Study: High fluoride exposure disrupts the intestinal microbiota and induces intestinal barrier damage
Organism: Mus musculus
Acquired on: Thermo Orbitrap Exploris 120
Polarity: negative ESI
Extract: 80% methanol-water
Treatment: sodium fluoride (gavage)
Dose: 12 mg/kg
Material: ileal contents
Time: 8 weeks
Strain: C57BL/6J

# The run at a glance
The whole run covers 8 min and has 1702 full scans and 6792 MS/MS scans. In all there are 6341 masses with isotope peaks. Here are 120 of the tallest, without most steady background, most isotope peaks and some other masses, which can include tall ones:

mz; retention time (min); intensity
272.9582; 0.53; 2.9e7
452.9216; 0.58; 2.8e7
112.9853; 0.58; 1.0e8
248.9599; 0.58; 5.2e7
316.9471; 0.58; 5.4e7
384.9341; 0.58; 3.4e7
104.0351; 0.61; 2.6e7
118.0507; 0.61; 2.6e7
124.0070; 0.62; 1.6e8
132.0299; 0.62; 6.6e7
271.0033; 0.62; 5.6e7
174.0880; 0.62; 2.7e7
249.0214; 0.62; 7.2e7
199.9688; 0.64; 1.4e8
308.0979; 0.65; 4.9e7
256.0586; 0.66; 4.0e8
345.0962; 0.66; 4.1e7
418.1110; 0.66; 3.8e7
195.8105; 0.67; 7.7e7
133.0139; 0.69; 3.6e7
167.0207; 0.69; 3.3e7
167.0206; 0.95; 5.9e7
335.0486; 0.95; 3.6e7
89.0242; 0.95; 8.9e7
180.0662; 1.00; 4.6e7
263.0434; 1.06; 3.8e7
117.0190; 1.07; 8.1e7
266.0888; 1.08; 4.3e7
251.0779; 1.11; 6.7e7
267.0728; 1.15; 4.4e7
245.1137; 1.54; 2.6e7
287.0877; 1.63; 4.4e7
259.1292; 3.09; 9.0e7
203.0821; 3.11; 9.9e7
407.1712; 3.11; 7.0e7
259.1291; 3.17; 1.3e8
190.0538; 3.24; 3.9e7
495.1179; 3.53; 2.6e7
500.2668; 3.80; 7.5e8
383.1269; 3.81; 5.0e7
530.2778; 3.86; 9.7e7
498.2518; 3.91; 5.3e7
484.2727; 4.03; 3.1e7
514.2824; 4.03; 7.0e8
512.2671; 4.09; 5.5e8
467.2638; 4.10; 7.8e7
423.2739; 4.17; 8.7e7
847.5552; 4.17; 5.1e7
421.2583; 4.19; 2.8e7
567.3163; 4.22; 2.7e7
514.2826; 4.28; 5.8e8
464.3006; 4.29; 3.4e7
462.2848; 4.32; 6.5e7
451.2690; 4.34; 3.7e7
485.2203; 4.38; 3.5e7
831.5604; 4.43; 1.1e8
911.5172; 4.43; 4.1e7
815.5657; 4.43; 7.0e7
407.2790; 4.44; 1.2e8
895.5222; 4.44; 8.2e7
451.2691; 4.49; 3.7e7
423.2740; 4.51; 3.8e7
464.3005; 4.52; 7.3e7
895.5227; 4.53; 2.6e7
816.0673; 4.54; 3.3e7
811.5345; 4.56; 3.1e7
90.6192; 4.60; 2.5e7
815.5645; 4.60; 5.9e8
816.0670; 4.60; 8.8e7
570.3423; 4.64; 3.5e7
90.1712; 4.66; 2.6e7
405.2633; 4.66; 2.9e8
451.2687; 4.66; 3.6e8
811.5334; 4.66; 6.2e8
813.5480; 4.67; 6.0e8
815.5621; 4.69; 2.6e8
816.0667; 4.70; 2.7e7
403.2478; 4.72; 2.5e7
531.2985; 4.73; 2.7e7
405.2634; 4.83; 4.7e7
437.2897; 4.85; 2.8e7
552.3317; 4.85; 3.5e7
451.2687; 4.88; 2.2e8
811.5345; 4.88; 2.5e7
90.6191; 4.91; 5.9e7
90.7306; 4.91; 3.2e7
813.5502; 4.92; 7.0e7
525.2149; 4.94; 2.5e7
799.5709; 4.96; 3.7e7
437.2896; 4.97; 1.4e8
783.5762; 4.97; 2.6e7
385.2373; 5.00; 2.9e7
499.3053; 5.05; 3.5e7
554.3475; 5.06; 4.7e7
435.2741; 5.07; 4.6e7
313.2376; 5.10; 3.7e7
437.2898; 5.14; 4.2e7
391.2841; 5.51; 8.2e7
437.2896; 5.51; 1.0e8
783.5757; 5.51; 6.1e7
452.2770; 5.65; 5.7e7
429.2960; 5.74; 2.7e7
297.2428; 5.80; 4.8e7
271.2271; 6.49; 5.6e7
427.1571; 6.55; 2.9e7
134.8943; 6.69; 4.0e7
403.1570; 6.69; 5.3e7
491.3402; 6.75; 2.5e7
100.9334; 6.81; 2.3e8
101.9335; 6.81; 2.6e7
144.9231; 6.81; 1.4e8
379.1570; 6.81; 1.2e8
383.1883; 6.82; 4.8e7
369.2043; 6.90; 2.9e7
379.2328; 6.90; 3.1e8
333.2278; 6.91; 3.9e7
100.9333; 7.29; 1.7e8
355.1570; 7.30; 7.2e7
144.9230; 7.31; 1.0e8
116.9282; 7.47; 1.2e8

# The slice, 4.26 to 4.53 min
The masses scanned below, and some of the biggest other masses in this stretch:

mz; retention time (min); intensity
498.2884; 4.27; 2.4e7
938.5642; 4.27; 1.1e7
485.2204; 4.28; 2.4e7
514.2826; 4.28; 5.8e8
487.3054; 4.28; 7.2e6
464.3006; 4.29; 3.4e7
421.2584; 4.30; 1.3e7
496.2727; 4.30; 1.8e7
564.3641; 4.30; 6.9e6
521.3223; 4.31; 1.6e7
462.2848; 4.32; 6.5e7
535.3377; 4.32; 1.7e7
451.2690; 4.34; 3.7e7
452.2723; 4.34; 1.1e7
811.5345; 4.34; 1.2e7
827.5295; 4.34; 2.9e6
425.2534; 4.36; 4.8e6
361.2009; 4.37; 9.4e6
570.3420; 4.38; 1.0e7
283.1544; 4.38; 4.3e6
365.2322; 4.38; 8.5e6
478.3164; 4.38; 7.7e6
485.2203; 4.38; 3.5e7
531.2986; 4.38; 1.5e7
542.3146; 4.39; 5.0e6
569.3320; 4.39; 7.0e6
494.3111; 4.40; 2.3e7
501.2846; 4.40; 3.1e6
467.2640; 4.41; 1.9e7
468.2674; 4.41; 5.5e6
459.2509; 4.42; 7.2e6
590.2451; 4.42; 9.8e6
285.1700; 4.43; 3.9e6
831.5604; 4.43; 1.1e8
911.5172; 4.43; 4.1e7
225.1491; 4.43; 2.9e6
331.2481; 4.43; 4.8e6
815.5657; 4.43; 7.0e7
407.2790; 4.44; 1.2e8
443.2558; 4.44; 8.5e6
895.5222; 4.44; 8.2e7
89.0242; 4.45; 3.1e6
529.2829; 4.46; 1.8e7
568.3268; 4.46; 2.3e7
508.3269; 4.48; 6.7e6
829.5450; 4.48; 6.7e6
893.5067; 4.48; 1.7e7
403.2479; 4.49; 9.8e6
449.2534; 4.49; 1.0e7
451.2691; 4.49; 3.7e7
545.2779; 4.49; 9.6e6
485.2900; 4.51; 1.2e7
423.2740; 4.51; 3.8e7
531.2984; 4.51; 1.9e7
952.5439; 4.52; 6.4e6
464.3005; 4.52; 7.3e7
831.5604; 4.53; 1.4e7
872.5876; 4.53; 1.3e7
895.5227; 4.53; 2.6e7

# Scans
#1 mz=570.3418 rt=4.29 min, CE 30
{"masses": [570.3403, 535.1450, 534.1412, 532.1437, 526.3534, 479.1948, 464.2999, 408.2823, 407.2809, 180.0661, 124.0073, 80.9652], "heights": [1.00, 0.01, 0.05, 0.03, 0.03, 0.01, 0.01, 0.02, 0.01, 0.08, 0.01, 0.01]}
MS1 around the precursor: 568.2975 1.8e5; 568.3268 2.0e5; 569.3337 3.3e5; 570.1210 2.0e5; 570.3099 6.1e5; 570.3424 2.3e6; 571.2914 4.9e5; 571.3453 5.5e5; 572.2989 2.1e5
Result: Likely Tyr-CA, CC(CCC(=O)NC(Cc1ccc(O)cc1)C(=O)O)C1CCC2C3C(O)CC4CC(O)CCC4(C)C3CC(O)C12C or a close isomer (C33H49NO7, [M-H]-). Confidence 0.90. Likely class: Steroids and steroid derivatives. A better scan would help confirm this.
Peak formulas, by exact mass: 180.0661 = C9H10NO3-; 407.2809 = C27H37NO2-•; 408.2823 = C31H36-•; 464.2999 = C26H42NO6-; 526.3534 = C32H48NO5-; 570.3403 = precursor
Possible structures for C33H49NO7 [M-H]- (probability): Tyr-CA, CC(CCC(=O)NC(Cc1ccc(O)cc1)C(=O)O)C1CCC2C3C(O)CC4CC(O)CCC4(C)C3CC(O)C12C: 0.15; Tyr-aMCA, CC(CCC(=O)NC(Cc1ccc(O)cc1)C(=O)O)C1CCC2C3C(O)C(O)C4CC(O)CCC4(C)C3CCC12C (in silico): 0.03; something else: 0.82

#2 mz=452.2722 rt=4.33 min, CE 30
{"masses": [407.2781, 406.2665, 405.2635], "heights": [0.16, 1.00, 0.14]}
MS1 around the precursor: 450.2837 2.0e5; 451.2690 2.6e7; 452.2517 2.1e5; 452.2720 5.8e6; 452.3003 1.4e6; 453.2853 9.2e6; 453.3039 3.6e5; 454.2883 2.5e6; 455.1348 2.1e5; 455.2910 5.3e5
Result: The ion is C25H39O7-. What was isolated is the M+1 isotope of that ion.

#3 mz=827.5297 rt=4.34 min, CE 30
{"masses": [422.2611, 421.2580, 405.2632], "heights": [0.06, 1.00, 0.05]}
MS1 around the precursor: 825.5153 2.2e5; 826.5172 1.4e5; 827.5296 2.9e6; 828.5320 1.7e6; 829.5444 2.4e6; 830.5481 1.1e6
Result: Ion formula probably C48H75O11-. Confidence 0.71.
Peak formulas, by exact mass: 405.2632 = C24H37O5-; 421.2580 = C24H37O6-

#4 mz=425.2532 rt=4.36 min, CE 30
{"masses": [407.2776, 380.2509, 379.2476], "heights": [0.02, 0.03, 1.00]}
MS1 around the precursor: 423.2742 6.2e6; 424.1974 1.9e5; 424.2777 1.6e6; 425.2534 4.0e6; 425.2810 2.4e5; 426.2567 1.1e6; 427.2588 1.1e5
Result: Ion formula probably C23H37O7-. Confidence 0.73.
Peak formulas, by exact mass: 379.2476 = C22H35O5-

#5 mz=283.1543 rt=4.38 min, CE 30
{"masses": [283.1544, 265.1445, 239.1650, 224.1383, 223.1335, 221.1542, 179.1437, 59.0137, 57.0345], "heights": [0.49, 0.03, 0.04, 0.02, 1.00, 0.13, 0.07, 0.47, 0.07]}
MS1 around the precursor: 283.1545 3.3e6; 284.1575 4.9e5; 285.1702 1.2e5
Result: The ion is C15H23O5-. Confidence 1.00.
Peak formulas, by exact mass: 57.0345 = C3H5O-; 59.0137 = C2H3O2-; 179.1437 = C12H19O-; 221.1542 = C14H21O2-; 223.1335 = C13H19O3-; 239.1650 = C14H23O3-; 283.1544 = precursor

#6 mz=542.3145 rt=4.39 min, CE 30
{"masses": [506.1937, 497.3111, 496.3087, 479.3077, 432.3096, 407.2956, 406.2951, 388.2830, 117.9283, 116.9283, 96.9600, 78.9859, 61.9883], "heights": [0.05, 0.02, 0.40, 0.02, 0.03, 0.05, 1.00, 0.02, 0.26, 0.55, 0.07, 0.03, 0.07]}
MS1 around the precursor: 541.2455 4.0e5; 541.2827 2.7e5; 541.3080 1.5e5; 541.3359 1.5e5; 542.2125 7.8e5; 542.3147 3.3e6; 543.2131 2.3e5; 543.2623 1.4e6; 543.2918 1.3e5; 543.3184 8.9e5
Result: The ion is C28H48NO7S-. Confidence 0.95. Likely class: Steroids and steroid derivatives.
Peak formulas, by exact mass: 96.9600 = HO4S-; 406.2951 = C24H40NO4-; 496.3087 = C27H46NO5S-

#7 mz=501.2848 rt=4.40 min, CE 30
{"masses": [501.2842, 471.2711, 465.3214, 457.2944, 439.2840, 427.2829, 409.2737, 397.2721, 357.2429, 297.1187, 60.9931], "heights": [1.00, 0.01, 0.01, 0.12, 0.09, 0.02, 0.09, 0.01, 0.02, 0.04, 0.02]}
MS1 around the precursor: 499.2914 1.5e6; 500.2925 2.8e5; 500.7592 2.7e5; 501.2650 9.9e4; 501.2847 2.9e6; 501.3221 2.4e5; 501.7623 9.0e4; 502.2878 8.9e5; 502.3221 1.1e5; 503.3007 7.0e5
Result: Likely formula C29H42O7 ([M-H]-, ion C29H41O7-). Confidence 0.94.
Peak formulas, by exact mass: 60.9931 = CHO3-; 357.2429 = C23H33O3-; 409.2737 = C27H37O3-; 439.2840 = C28H39O4-; 457.2944 = C28H41O5-; 501.2842 = precursor

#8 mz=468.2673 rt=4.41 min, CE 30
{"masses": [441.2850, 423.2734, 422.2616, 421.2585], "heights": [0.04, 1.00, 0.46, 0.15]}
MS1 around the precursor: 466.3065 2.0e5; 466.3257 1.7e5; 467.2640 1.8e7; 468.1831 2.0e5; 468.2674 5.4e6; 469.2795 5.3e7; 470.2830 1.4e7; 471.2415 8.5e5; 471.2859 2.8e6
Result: The ion is C25H39O8-. Confidence 0.98. Likely class: Steroids and steroid derivatives. What was isolated is the M+1 isotope of that ion.

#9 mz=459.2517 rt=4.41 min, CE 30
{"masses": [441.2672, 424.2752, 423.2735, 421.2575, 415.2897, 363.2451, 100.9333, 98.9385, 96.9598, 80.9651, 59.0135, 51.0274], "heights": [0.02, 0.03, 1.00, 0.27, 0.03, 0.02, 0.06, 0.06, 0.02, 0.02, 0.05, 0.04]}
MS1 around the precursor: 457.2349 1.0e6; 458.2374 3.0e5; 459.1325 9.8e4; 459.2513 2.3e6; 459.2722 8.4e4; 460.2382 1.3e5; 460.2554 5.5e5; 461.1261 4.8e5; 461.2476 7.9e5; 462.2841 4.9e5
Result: Likely formula C24H40O6 ([M+Cl]-, ion C24H40ClO6-). Another ion of the same compound would help confirm this. Confidence 0.73.
Peak formulas, by exact mass: 59.0135 = C2H3O2-; 423.2735 = C24H39O6-

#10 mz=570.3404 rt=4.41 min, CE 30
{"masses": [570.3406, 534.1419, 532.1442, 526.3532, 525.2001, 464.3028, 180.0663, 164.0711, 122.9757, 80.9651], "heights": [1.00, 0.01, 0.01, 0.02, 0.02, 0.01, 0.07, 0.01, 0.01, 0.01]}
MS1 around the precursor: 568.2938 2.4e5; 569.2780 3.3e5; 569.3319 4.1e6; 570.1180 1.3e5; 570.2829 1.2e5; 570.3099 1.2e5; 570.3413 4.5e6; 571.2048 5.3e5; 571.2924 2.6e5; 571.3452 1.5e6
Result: Likely Tyr-CA, CC(CCC(=O)NC(Cc1ccc(O)cc1)C(=O)O)C1CCC2C3C(O)CC4CC(O)CCC4(C)C3CC(O)C12C or a close isomer (C33H49NO7, [M-H]-). Confidence 0.84. Likely class: Steroids and steroid derivatives.
Peak formulas, by exact mass: 164.0711 = C9H10NO2-; 180.0663 = C9H10NO3-; 526.3532 = C32H48NO5-; 570.3406 = precursor
Possible structures for C33H49NO7 [M-H]- (probability): Tyr-CA, CC(CCC(=O)NC(Cc1ccc(O)cc1)C(=O)O)C1CCC2C3C(O)CC4CC(O)CCC4(C)C3CC(O)C12C: 0.10; Tyr-aMCA, CC(CCC(=O)NC(Cc1ccc(O)cc1)C(=O)O)C1CCC2C3C(O)C(O)C4CC(O)CCC4(C)C3CCC12C (in silico): 0.05; CC(CCC(=O)NC(Cc1ccc(O)cc1)C(=O)O)C1C(O)CC2C3C(O)CC4CC(O)CCC4(C)C3CCC21C (in silico): 0.03; something else: 0.82

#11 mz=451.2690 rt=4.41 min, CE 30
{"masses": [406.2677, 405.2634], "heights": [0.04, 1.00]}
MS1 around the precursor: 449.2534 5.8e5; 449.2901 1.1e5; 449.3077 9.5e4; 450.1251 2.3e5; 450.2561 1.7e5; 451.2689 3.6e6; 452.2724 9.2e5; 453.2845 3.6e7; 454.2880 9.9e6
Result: The ion is C25H39O7-. Confidence 1.00.
Peak formulas, by exact mass: 405.2634 = C24H37O5-

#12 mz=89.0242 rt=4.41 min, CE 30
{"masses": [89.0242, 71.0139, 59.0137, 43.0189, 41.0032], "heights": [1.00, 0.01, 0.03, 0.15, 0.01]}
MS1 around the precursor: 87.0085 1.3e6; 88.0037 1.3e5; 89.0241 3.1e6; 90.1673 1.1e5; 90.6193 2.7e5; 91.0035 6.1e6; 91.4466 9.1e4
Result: The ion is C3H5O3-. Confidence 1.00.
Peak formulas, by exact mass: 41.0032 = C2HO-; 43.0189 = C2H3O-; 59.0137 = C2H3O2-; 71.0139 = C3H3O2-; 89.0242 = precursor

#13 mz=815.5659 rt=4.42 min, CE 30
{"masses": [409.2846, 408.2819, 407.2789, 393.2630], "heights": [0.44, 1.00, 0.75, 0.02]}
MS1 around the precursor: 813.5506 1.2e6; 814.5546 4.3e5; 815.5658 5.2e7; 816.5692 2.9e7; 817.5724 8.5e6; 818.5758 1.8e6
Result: The ion is C48H79O10-. Confidence 0.91.
Peak formulas, by exact mass: 407.2789 = C24H39O5-; 408.2819 = C31H36-•

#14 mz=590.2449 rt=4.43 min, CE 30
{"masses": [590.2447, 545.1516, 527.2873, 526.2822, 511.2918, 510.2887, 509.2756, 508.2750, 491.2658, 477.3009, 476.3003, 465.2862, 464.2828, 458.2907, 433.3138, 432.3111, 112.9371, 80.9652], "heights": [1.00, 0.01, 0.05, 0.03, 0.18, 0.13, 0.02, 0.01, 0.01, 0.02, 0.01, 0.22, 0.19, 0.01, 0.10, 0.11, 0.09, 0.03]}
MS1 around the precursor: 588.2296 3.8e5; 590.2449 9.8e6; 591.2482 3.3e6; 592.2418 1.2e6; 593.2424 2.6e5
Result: Likely formula C27H45NO9S2 ([M-H]-, ion C27H44NO9S2-). Confidence 0.87. Likely class: Steroids and steroid derivatives. A better scan would help confirm this.
Peak formulas, by exact mass: 80.9652 = HO3S-; 112.9371 = HO3S2-; 432.3111 = C26H42NO4-; 464.2828 = C26H42NO4S-; 476.3003 = C27H42NO6-; 509.2756 = C27H41O9-; 510.2887 = C27H44NO6S-; 526.2822 = C27H44NO7S-; 590.2447 = precursor
Possible structures for C27H45NO9S2 [M-H]- (probability): CC(CCC(=O)O)C1CCC2C3C(O)CC4CC(NC(CSS(=O)(=O)O)C(=O)O)CCC4(C)C3CC(O)C12C (in silico): 0.07; CC(CCC(=O)NC(CSS(=O)(=O)O)C(=O)O)C1CCC2C3C(O)CC4CC(O)CCC4(C)C3CC(O)C12C (in silico): 0.03; something else: 0.90

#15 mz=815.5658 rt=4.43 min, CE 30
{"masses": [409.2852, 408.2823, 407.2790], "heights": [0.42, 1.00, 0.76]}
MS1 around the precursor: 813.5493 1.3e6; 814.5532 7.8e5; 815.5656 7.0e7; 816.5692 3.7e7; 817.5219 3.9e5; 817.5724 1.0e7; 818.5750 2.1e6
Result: The ion is C48H79O10-. Confidence 0.91.
Peak formulas, by exact mass: 407.2790 = C24H39O5-; 408.2823 = C31H36-•

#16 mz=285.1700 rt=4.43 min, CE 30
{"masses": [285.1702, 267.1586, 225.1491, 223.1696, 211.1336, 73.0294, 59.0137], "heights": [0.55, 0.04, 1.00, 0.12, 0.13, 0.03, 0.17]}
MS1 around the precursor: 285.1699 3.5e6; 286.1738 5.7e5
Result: The ion is C15H25O5-. Confidence 0.99.
Peak formulas, by exact mass: 59.0137 = C2H3O2-; 211.1336 = C12H19O3-; 223.1696 = C14H23O2-; 225.1491 = C13H21O3-; 285.1702 = precursor

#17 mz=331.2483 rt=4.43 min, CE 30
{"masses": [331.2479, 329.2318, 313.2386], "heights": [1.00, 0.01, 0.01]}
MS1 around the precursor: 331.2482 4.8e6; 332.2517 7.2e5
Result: Likely formula C18H36O5 ([M-H]-, ion C18H35O5-). Confidence 1.00. Likely class: Fatty Acyls.
Peak formulas, by exact mass: 313.2386 = C18H33O4-; 331.2479 = precursor
Possible structures for C18H36O5 [M-H]- (probability): Isophloionolic acid, O=C(O)CCCCCCCC(O)C(O)CCCCCCCCO: 0.14; O=C(O)CCCCCCCCC(O)C(O)CCCCCCCO (in silico): 0.03; something else: 0.83

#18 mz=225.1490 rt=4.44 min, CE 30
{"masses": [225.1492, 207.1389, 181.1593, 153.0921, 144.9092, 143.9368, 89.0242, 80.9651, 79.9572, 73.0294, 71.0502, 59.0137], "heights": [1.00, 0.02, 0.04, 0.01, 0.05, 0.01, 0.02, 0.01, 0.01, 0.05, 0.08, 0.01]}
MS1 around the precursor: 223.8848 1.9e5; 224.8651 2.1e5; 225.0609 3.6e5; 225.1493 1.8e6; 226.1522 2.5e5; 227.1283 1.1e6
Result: Comes out with scan 16, whose fragments include this mass, so it may be a piece broken off in the ion source. From this scan alone: Likely formula C13H22O3 ([M-H]-, ion C13H21O3-). Confidence 0.99.
Peak formulas, by exact mass: 59.0137 = C2H3O2-; 71.0502 = C4H7O-; 73.0294 = C3H5O2-; 89.0242 = C3H5O3-; 153.0921 = C9H13O2-; 181.1593 = C12H21O-; 207.1389 = C13H19O2-; 225.1492 = precursor
Possible structures for C13H22O3 [M-H]- (probability): 2,6,8-trimethyl-9-oxodec-4-enoic acid, CC(=O)C(C)CC(C)C=CCC(C)C(=O)O: 0.18; 2-[4-(2-hydroxybutyl)cyclohex-2-en-1-yl]propanoic acid, CCC(O)CC1C=CC(C(C)C(=O)O)CC1: 0.04; something else: 0.78

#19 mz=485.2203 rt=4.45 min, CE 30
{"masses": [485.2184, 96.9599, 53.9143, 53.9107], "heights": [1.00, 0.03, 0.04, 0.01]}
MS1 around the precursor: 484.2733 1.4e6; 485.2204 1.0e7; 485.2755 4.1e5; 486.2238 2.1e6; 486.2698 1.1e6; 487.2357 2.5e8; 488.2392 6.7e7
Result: Ion formula probably C24H37O8S-.

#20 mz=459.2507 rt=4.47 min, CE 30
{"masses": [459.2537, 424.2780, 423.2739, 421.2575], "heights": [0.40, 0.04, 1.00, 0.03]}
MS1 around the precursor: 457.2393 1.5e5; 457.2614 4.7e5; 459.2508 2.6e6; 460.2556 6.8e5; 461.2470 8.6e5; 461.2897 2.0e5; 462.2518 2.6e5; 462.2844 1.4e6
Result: Likely formula C24H40O6 ([M+Cl]-, ion C24H40ClO6-). Confidence 0.94. Likely class: Steroids and steroid derivatives.
Peak formulas, by exact mass: 423.2739 = C24H39O6-; 459.2537 = precursor

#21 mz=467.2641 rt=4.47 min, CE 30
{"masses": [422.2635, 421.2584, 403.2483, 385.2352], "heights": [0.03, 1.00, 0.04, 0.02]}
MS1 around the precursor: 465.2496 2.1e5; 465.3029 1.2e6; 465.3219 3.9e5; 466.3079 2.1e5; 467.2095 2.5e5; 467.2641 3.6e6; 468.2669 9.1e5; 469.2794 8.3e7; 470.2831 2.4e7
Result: The ion is C25H39O8-. Confidence 1.00. Likely class: Steroids and steroid derivatives.
Peak formulas, by exact mass: 403.2483 = C24H35O5-; 421.2584 = C24H37O6-

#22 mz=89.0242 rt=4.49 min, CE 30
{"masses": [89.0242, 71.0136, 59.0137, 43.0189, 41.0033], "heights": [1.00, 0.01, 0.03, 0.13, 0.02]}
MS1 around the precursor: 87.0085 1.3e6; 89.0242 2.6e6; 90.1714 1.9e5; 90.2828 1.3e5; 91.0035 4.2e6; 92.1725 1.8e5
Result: The ion is C3H5O3-. Confidence 1.00.
Peak formulas, by exact mass: 41.0033 = C2HO-; 43.0189 = C2H3O-; 59.0137 = C2H3O2-; 71.0136 = C3H3O2-; 89.0242 = precursor

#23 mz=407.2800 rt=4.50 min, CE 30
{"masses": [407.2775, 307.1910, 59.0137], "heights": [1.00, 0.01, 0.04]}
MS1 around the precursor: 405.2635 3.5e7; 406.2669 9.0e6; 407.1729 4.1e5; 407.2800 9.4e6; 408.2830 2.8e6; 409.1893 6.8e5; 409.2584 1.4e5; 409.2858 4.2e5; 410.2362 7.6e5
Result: Elutes with scan 13, which has this ion among its fragments, so it may be a piece broken off in the ion source. From this scan alone: The ion is C24H39O5-. May be an in-source fragment. Confidence 1.00.
Peak formulas, by exact mass: 59.0137 = C2H3O2-; 307.1910 = C18H27O4-; 407.2775 = precursor

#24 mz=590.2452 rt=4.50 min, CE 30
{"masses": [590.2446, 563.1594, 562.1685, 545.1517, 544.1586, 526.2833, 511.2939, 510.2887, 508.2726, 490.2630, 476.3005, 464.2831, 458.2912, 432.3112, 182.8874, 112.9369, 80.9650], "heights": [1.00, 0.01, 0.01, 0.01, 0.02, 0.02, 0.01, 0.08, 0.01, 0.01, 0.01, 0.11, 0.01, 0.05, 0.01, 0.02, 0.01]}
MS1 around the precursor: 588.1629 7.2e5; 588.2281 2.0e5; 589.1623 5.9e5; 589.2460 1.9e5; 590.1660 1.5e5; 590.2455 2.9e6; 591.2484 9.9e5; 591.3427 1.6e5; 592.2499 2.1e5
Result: Likely formula C27H45NO9S2 ([M-H]-, ion C27H44NO9S2-). Confidence 0.92. Likely class: Steroids and steroid derivatives.
Peak formulas, by exact mass: 80.9650 = HO3S-; 112.9369 = HO3S2-; 432.3112 = C26H42NO4-; 464.2831 = C26H42NO4S-; 476.3005 = C27H42NO6-; 490.2630 = C27H40NO5S-; 508.2726 = C27H42NO6S-; 510.2887 = C27H44NO6S-; 526.2833 = C27H44NO7S-; 590.2446 = precursor
Possible structures for C27H45NO9S2 [M-H]- (probability): CC(CCC(=O)O)C1CCC2C3C(O)CC4CC(NC(CSS(=O)(=O)O)C(=O)O)CCC4(C)C3CC(O)C12C (in silico): 0.09; CC(CCC(=O)NC(CSS(=O)(=O)O)C(=O)O)C1CCC2C3C(O)CC4CC(O)CCC4(C)C3CC(O)C12C (in silico): 0.04; something else: 0.87

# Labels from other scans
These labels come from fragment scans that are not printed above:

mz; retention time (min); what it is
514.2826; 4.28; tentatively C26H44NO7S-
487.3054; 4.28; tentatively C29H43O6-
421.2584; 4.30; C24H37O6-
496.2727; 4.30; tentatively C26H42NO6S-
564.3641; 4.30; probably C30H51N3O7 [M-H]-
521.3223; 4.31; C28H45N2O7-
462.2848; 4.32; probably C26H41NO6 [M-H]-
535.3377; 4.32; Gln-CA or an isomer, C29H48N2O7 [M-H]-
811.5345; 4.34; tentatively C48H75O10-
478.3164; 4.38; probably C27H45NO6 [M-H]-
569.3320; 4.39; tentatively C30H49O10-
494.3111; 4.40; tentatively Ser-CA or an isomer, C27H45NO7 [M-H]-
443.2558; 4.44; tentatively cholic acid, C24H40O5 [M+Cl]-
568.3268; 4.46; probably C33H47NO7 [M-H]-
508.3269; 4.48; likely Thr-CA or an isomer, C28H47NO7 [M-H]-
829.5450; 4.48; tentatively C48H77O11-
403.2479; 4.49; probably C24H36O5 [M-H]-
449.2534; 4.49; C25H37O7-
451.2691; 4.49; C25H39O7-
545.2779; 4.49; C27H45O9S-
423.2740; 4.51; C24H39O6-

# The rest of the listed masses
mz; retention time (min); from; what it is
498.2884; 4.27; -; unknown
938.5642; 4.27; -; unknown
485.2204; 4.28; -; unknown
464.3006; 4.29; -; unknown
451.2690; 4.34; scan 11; C25H39O7-
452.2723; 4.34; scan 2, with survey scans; probably an isotope peak of 451.2690
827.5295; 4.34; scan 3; tentatively C48H75O11-
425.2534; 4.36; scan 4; tentatively C23H37O7-
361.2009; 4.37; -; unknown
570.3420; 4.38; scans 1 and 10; likely Tyr-CA or an isomer, C33H49NO7 [M-H]-
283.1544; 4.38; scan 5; C15H23O5-
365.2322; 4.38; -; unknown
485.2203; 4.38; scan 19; tentatively C24H37O8S-
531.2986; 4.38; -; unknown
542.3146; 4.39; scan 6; C28H48NO7S-
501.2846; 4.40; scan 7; probably C29H42O7 [M-H]-
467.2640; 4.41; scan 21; C25H39O8-
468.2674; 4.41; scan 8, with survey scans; probably an isotope peak of 467.2640
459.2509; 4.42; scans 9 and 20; probably C24H40O6 [M+Cl]-
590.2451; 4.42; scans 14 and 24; probably C27H45NO9S2 [M-H]-
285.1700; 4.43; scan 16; C15H25O5-
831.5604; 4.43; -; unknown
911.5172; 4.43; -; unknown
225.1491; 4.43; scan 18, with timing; C13H21O3-, probably an in-source fragment of the molecule that gives 285.1700 (C15H25O5-)
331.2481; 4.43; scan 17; probably C18H36O5 [M-H]-
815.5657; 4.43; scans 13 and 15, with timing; probably [2M-H]- of the molecule that gives 443.2558 (tentatively cholic acid)
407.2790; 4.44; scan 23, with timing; probably [M-H]- of the molecule that gives 443.2558 (tentatively cholic acid)
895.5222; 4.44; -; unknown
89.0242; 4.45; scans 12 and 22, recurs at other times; C3H5O3- (perhaps background, or a peak's tail)
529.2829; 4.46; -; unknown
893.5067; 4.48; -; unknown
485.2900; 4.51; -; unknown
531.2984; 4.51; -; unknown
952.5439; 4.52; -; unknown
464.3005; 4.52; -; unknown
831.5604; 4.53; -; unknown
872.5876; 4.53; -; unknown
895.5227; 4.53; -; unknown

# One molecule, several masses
- At 4.44 min, 3 masses probably come from one molecule, tentatively cholic acid (C24H40O5): 443.2558 [M+Cl]-, 407.2790 [M-H]- and 815.5657 [2M-H]-.